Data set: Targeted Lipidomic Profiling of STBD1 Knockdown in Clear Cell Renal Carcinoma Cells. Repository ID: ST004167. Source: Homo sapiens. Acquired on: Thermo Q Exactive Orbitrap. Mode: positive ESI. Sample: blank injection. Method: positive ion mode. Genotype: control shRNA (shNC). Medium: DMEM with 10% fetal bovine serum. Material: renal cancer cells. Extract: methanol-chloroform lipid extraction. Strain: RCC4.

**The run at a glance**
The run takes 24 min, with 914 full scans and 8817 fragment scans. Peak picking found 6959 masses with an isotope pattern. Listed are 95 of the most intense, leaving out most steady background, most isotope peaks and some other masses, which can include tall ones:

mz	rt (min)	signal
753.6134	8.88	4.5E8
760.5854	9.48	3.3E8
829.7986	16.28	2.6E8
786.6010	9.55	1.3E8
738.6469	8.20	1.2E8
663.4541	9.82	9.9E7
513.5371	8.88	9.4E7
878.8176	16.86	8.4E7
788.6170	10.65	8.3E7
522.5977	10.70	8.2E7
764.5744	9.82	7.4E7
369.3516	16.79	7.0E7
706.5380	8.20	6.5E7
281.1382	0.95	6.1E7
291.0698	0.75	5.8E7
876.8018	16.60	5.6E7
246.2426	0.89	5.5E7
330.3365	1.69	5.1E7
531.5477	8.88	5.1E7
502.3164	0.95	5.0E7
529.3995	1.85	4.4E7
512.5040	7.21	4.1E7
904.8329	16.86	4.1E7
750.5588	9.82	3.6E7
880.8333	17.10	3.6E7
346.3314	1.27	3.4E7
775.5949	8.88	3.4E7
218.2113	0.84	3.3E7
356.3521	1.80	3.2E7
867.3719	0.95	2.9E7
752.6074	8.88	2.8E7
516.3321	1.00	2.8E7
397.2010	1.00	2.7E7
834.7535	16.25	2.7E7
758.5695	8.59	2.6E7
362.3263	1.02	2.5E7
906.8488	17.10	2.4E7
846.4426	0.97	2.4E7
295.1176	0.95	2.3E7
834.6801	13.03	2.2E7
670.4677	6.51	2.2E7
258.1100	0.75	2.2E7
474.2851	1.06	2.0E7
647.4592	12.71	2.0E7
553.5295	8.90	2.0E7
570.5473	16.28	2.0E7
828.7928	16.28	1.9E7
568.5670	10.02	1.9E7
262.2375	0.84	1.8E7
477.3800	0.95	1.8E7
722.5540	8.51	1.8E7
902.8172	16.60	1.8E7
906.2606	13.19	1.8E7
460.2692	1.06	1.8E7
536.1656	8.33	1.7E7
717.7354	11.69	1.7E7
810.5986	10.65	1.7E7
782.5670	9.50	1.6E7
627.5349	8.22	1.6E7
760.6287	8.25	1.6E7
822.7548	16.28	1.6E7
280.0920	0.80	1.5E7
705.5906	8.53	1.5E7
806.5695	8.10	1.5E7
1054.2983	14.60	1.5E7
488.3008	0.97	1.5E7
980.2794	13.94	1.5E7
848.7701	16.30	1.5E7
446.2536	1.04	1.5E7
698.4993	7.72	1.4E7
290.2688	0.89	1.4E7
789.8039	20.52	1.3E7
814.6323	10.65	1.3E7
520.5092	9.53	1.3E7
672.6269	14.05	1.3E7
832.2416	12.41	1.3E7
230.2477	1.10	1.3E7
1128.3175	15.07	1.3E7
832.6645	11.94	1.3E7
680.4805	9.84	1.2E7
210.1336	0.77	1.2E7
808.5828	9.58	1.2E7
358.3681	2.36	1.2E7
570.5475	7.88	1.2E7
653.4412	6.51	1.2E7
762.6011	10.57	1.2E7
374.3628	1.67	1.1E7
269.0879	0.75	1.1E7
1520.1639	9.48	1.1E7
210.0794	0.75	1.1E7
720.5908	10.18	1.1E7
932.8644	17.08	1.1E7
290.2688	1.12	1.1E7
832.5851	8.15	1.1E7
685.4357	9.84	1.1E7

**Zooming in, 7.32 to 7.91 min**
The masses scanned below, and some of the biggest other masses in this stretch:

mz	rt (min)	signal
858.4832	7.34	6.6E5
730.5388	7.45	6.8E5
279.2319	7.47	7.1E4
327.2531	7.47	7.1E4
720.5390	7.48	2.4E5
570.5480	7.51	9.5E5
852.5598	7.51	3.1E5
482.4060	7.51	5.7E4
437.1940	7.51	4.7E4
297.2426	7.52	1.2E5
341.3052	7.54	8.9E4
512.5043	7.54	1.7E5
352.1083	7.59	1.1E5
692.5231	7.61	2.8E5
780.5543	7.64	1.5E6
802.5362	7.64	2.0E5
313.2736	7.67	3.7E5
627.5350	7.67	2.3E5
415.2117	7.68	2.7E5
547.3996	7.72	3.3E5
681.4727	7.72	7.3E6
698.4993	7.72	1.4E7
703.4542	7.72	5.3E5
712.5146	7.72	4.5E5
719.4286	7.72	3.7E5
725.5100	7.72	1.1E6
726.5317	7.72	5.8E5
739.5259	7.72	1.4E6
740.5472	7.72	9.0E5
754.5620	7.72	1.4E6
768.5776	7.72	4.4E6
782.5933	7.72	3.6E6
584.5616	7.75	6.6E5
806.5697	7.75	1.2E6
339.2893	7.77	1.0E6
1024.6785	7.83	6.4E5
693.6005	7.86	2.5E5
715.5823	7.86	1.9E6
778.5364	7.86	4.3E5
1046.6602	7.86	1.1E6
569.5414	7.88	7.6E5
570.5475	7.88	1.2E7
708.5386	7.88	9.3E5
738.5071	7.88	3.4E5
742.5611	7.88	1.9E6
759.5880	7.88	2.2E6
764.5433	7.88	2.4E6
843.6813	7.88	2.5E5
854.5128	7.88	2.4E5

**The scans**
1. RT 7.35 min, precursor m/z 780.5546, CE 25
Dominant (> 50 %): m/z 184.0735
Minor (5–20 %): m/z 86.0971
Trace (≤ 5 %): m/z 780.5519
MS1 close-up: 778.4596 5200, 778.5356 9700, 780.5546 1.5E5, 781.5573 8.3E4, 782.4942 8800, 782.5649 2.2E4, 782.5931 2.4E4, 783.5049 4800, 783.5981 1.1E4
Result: [M+H]+ of PC 36:5, C44H78NO8P (rule-based lipid annotation). Only the total of carbons and double bonds is known.
Fragment ions: 780.5519: precursor; 184.0735: C5H15NO4P+; 86.0971: C5H12N+

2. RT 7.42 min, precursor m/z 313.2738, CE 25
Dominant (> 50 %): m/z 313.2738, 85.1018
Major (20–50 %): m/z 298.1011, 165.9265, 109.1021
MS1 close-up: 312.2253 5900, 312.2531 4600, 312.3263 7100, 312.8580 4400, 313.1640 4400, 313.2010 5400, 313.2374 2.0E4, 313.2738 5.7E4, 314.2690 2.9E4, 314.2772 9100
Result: Composition C19H37O3+; not identified further. Possibly formed in the source.
Fragment ions: 313.2738: precursor; 109.1021: C8H13+; 85.1018: C6H13+

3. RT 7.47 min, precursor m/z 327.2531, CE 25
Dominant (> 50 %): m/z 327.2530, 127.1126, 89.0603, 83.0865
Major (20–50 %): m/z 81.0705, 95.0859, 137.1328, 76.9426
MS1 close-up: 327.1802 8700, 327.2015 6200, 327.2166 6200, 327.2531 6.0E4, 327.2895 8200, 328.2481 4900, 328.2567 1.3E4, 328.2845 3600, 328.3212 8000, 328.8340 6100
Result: Composition C19H35O4+; not identified further.
Fragment ions: 327.2530: precursor; 137.1328: C10H17+; 127.1126: C8H15O+; 95.0859: C7H11+; 83.0865: C6H11+; 81.0705: C6H9+

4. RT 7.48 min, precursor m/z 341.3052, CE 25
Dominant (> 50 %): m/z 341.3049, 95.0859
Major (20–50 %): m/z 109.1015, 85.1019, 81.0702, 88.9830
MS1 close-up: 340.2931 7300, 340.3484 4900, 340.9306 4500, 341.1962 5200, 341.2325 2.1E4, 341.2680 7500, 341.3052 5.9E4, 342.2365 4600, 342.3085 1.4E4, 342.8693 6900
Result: Composition C21H41O3+; not identified further.
Fragment ions: 341.3049: precursor; 109.1015: C8H13+; 95.0859: C7H11+; 85.1019: C6H13+; 81.0702: C6H9+

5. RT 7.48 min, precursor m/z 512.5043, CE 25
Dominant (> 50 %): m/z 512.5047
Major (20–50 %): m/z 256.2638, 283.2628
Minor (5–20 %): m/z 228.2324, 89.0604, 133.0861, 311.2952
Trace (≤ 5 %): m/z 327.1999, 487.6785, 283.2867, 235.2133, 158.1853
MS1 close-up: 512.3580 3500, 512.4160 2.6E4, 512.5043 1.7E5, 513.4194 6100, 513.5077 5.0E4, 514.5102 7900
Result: Composition C32H66NO3+; not identified further.
Fragment ions: 512.5047: precursor; 311.2952: C20H39O2+; 256.2638: C16H34NO+; 228.2324: C14H30NO+

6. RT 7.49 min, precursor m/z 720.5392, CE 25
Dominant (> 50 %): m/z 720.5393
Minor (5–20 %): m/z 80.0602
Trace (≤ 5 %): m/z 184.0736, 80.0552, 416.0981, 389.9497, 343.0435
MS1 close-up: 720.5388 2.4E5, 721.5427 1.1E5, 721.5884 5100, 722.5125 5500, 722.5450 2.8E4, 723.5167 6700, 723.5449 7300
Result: Ranked ion formulas (unconfirmed): C40H75NNaO8+, score 0.36.

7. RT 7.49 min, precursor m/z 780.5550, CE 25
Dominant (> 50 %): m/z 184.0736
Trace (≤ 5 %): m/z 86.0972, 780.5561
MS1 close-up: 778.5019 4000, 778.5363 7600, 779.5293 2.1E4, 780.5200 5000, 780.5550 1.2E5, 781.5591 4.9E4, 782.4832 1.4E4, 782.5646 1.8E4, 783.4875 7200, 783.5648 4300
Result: Fragments are those of a phosphatidylcholine. Mass fits PC 36:5, C44H78NO8P, as [M+H]+. Only the total of carbons and double bonds is known.
Fragment ions: 780.5561: precursor; 184.0736: C5H15NO4P+; 86.0972: C5H12N+

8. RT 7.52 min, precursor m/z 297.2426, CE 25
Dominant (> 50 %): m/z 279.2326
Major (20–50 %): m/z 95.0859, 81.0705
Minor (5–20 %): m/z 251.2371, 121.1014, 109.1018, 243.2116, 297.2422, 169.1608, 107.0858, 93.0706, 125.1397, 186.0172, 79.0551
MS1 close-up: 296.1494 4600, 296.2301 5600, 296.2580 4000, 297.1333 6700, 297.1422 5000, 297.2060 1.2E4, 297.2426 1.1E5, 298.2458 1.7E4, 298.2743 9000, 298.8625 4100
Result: Composition C18H33O3+; not identified further.
Fragment ions: 297.2422: precursor; 279.2326: C18H31O2+ (loss of H2O); 243.2116: C18H27+ (loss of 3 H2O); 121.1014: C9H13+; 109.1018: C8H13+; 107.0858: C8H11+; 95.0859: C7H11+; 93.0706: C7H9+; 81.0705: C6H9+; 79.0551: C6H7+

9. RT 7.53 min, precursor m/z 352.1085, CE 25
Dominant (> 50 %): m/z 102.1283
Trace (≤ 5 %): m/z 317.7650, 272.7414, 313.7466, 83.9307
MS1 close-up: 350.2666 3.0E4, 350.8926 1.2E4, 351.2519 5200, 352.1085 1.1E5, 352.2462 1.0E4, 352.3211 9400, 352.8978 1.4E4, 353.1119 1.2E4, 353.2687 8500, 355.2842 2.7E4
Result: Fragments with one fitting formula: 102.1283 C6H16N+. Ranked ion formulas (unconfirmed): C9H22NO13+, score 0.36.

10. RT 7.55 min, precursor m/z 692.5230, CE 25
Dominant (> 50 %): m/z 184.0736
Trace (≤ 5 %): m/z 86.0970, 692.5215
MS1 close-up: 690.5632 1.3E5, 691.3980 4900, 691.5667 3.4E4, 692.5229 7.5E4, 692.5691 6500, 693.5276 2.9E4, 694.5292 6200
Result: PC 29:0, C37H74NO8P, [M+H]+; phosphatidylcholine by its class-specific fragments.
Fragment ions: 692.5215: precursor; 184.0736: C5H15NO4P+; 86.0970: C5H12N+

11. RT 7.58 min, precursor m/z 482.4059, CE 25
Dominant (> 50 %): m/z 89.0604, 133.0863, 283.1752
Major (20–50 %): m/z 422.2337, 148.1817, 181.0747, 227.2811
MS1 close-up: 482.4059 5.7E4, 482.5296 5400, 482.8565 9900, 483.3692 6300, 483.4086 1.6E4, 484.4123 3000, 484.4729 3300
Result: Likely formula C25H52O7 ([M+NH4]+, ion C25H56NO7+). Class: Organooxygen compounds.

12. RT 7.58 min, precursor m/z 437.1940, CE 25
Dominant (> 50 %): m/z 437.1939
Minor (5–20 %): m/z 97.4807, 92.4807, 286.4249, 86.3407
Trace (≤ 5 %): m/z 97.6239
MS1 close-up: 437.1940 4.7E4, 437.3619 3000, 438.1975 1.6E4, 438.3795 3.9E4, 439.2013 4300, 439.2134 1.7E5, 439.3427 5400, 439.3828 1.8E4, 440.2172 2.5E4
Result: Best ion formula, uncertain: C24H30NaO6+. Another ion of the same compound would help confirm this.

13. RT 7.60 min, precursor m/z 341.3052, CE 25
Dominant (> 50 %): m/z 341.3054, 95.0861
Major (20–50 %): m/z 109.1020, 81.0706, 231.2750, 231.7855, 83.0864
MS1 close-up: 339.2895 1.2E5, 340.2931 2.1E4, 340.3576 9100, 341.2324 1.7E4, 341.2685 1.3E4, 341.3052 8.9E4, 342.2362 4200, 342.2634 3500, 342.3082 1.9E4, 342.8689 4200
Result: Composition C21H41O3+; not identified further.
Fragment ions: 341.3054: precursor; 109.1020: C8H13+; 95.0861: C7H11+; 83.0864: C6H11+; 81.0706: C6H9+

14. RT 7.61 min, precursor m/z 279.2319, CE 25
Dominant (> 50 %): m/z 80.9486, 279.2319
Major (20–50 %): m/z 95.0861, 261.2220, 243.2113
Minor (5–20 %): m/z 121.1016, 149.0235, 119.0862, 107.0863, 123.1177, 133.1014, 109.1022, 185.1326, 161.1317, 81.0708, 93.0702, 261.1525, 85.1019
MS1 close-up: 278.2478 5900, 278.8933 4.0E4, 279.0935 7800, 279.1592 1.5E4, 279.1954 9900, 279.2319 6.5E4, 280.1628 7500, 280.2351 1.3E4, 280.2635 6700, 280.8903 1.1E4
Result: Composition C18H31O2+; not identified further. The spectrum may be mixed.
Fragment ions: 279.2319: precursor; 261.2220: C18H29O+ (loss of H2O); 243.2113: C18H27+ (loss of 2 H2O); 133.1014: C10H13+; 123.1177: C9H15+; 121.1016: C9H13+; 119.0862: C9H11+; 109.1022: C8H13+; 107.0863: C8H11+; 95.0861: C7H11+; 93.0702: C7H9+; 85.1019: C6H13+; 81.0708: C6H9+

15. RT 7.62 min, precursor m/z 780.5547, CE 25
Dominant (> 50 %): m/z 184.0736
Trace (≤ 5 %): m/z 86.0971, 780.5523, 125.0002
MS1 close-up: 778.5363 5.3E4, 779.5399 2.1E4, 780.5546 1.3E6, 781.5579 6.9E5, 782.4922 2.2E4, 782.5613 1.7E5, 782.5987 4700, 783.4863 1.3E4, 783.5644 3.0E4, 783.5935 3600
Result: Likely formula C44H78NO8P ([M+H]+, ion C44H79NO8P+). Class: Glycerophospholipids.
Fragment ions: 780.5523: precursor; 184.0736: C5H15NO4P+; 86.0971: C5H12N+

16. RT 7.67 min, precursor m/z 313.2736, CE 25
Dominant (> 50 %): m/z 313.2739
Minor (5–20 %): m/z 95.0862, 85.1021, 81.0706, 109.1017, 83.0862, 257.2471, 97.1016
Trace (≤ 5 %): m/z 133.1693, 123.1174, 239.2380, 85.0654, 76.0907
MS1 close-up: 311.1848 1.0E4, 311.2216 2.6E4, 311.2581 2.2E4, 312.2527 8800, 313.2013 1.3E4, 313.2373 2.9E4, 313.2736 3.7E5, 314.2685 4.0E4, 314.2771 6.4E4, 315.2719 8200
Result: Composition C19H37O3+; not identified further. Class: Glycerolipids. Possibly formed in the source.
Fragment ions: 313.2739: precursor; 239.2380: C16H31O+ (loss of C3H6O2); 123.1174: C9H15+; 109.1017: C8H13+; 97.1016: C7H13+; 95.0862: C7H11+; 85.1021: C6H13+; 85.0654: C5H9O+; 83.0862: C6H11+; 81.0706: C6H9+

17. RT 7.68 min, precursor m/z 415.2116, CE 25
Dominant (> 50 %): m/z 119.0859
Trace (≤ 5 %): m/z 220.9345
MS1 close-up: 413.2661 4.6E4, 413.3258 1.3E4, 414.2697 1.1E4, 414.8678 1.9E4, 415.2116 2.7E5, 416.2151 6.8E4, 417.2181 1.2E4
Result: Composition C24H31O6+; not identified further.
Fragment ions: 119.0859: C9H11+

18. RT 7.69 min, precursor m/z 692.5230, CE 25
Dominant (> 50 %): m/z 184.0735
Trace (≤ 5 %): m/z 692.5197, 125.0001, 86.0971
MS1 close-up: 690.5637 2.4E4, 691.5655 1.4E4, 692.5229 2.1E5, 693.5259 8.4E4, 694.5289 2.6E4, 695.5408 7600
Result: Level 3: PC 29:0 | C37H74NO8P | [M+H]+.
Fragment ions: 692.5197: precursor; 184.0735: C5H15NO4P+

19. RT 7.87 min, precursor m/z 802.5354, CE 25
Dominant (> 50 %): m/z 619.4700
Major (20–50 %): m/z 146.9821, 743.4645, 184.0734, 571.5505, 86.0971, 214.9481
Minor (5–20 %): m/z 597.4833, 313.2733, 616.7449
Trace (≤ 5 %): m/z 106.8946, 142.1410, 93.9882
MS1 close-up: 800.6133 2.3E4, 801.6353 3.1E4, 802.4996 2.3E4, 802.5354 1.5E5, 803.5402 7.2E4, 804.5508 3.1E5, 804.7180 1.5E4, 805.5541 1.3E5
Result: This mass peaks at the same time as that of scan 1, and the two masses fit one molecule, C44H78NO8P, as [M+H]+ there and [M+Na]+ here. So this ion is probably C44H78NNaO8P+.
Fragment ions: 743.4645: C41H69NaO8P+ (loss of C3H9N); 619.4700: C32H69NaO7P+; 146.9821: C2H5NaO4P+; 86.0971: C5H12N+

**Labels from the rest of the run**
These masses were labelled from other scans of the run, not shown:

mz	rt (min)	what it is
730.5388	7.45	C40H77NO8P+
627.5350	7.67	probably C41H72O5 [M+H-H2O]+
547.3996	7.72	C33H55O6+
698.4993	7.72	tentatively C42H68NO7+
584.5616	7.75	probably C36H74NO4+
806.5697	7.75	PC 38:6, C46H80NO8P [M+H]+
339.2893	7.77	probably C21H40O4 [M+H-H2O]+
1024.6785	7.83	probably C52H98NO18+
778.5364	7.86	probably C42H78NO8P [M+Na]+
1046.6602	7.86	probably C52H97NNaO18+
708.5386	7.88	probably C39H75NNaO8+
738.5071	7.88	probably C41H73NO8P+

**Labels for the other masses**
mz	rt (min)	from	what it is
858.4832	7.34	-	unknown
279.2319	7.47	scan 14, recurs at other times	C18H31O2+ (the spectrum may be mixed) (perhaps background, or a peak's tail)
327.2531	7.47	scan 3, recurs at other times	C19H35O4+ (perhaps background, or a peak's tail)
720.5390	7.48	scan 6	unknown
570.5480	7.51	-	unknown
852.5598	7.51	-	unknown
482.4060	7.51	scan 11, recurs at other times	probably C25H52O7 [M+NH4]+ (perhaps background, or a peak's tail)
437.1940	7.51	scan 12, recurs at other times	tentatively C24H30NaO6+ (perhaps background, or a peak's tail)
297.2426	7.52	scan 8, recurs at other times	C18H33O3+ (perhaps background, or a peak's tail)
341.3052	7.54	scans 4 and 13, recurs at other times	C21H41O3+ (perhaps background, or a peak's tail)
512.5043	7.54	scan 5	C32H66NO3+
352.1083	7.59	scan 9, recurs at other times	unknown (perhaps background, or a peak's tail)
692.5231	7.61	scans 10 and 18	PC 29:0, C37H74NO8P [M+H]+
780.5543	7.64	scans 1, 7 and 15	PC 36:5, C44H78NO8P [M+H]+
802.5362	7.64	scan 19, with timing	probably [M+Na]+ of the molecule that gives 780.5543 (PC 36:5)
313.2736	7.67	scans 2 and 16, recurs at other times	C19H37O3+ (perhaps background, or a peak's tail)
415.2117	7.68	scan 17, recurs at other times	C24H31O6+ (perhaps background, or a peak's tail)
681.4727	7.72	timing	probably [M+H]+ of the molecule that gives 698.4993 (tentatively C42H64O7)
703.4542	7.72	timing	probably [M+Na]+ of the molecule that gives 698.4993 (tentatively C42H64O7)
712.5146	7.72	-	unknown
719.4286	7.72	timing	probably [M+K]+ of the molecule that gives 698.4993 (tentatively C42H64O7)
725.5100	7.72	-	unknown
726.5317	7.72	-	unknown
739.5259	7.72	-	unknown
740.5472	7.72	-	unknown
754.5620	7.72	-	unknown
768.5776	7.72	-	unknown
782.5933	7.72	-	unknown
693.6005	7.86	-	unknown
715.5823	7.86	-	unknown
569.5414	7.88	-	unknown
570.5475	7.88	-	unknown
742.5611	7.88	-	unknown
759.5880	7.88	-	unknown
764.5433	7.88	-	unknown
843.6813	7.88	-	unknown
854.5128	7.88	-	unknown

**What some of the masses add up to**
- At 7.64 min, 2 masses probably come from one molecule, PC 36:5 (C44H78NO8P): 780.5543 [M+H]+ and 802.5362 [M+Na]+.
- At 7.72 min, 4 masses probably come from one molecule, C42H64O7: 698.4993 [M+NH4]+, 681.4727 [M+H]+, 703.4542 [M+Na]+ and 719.4286 [M+K]+.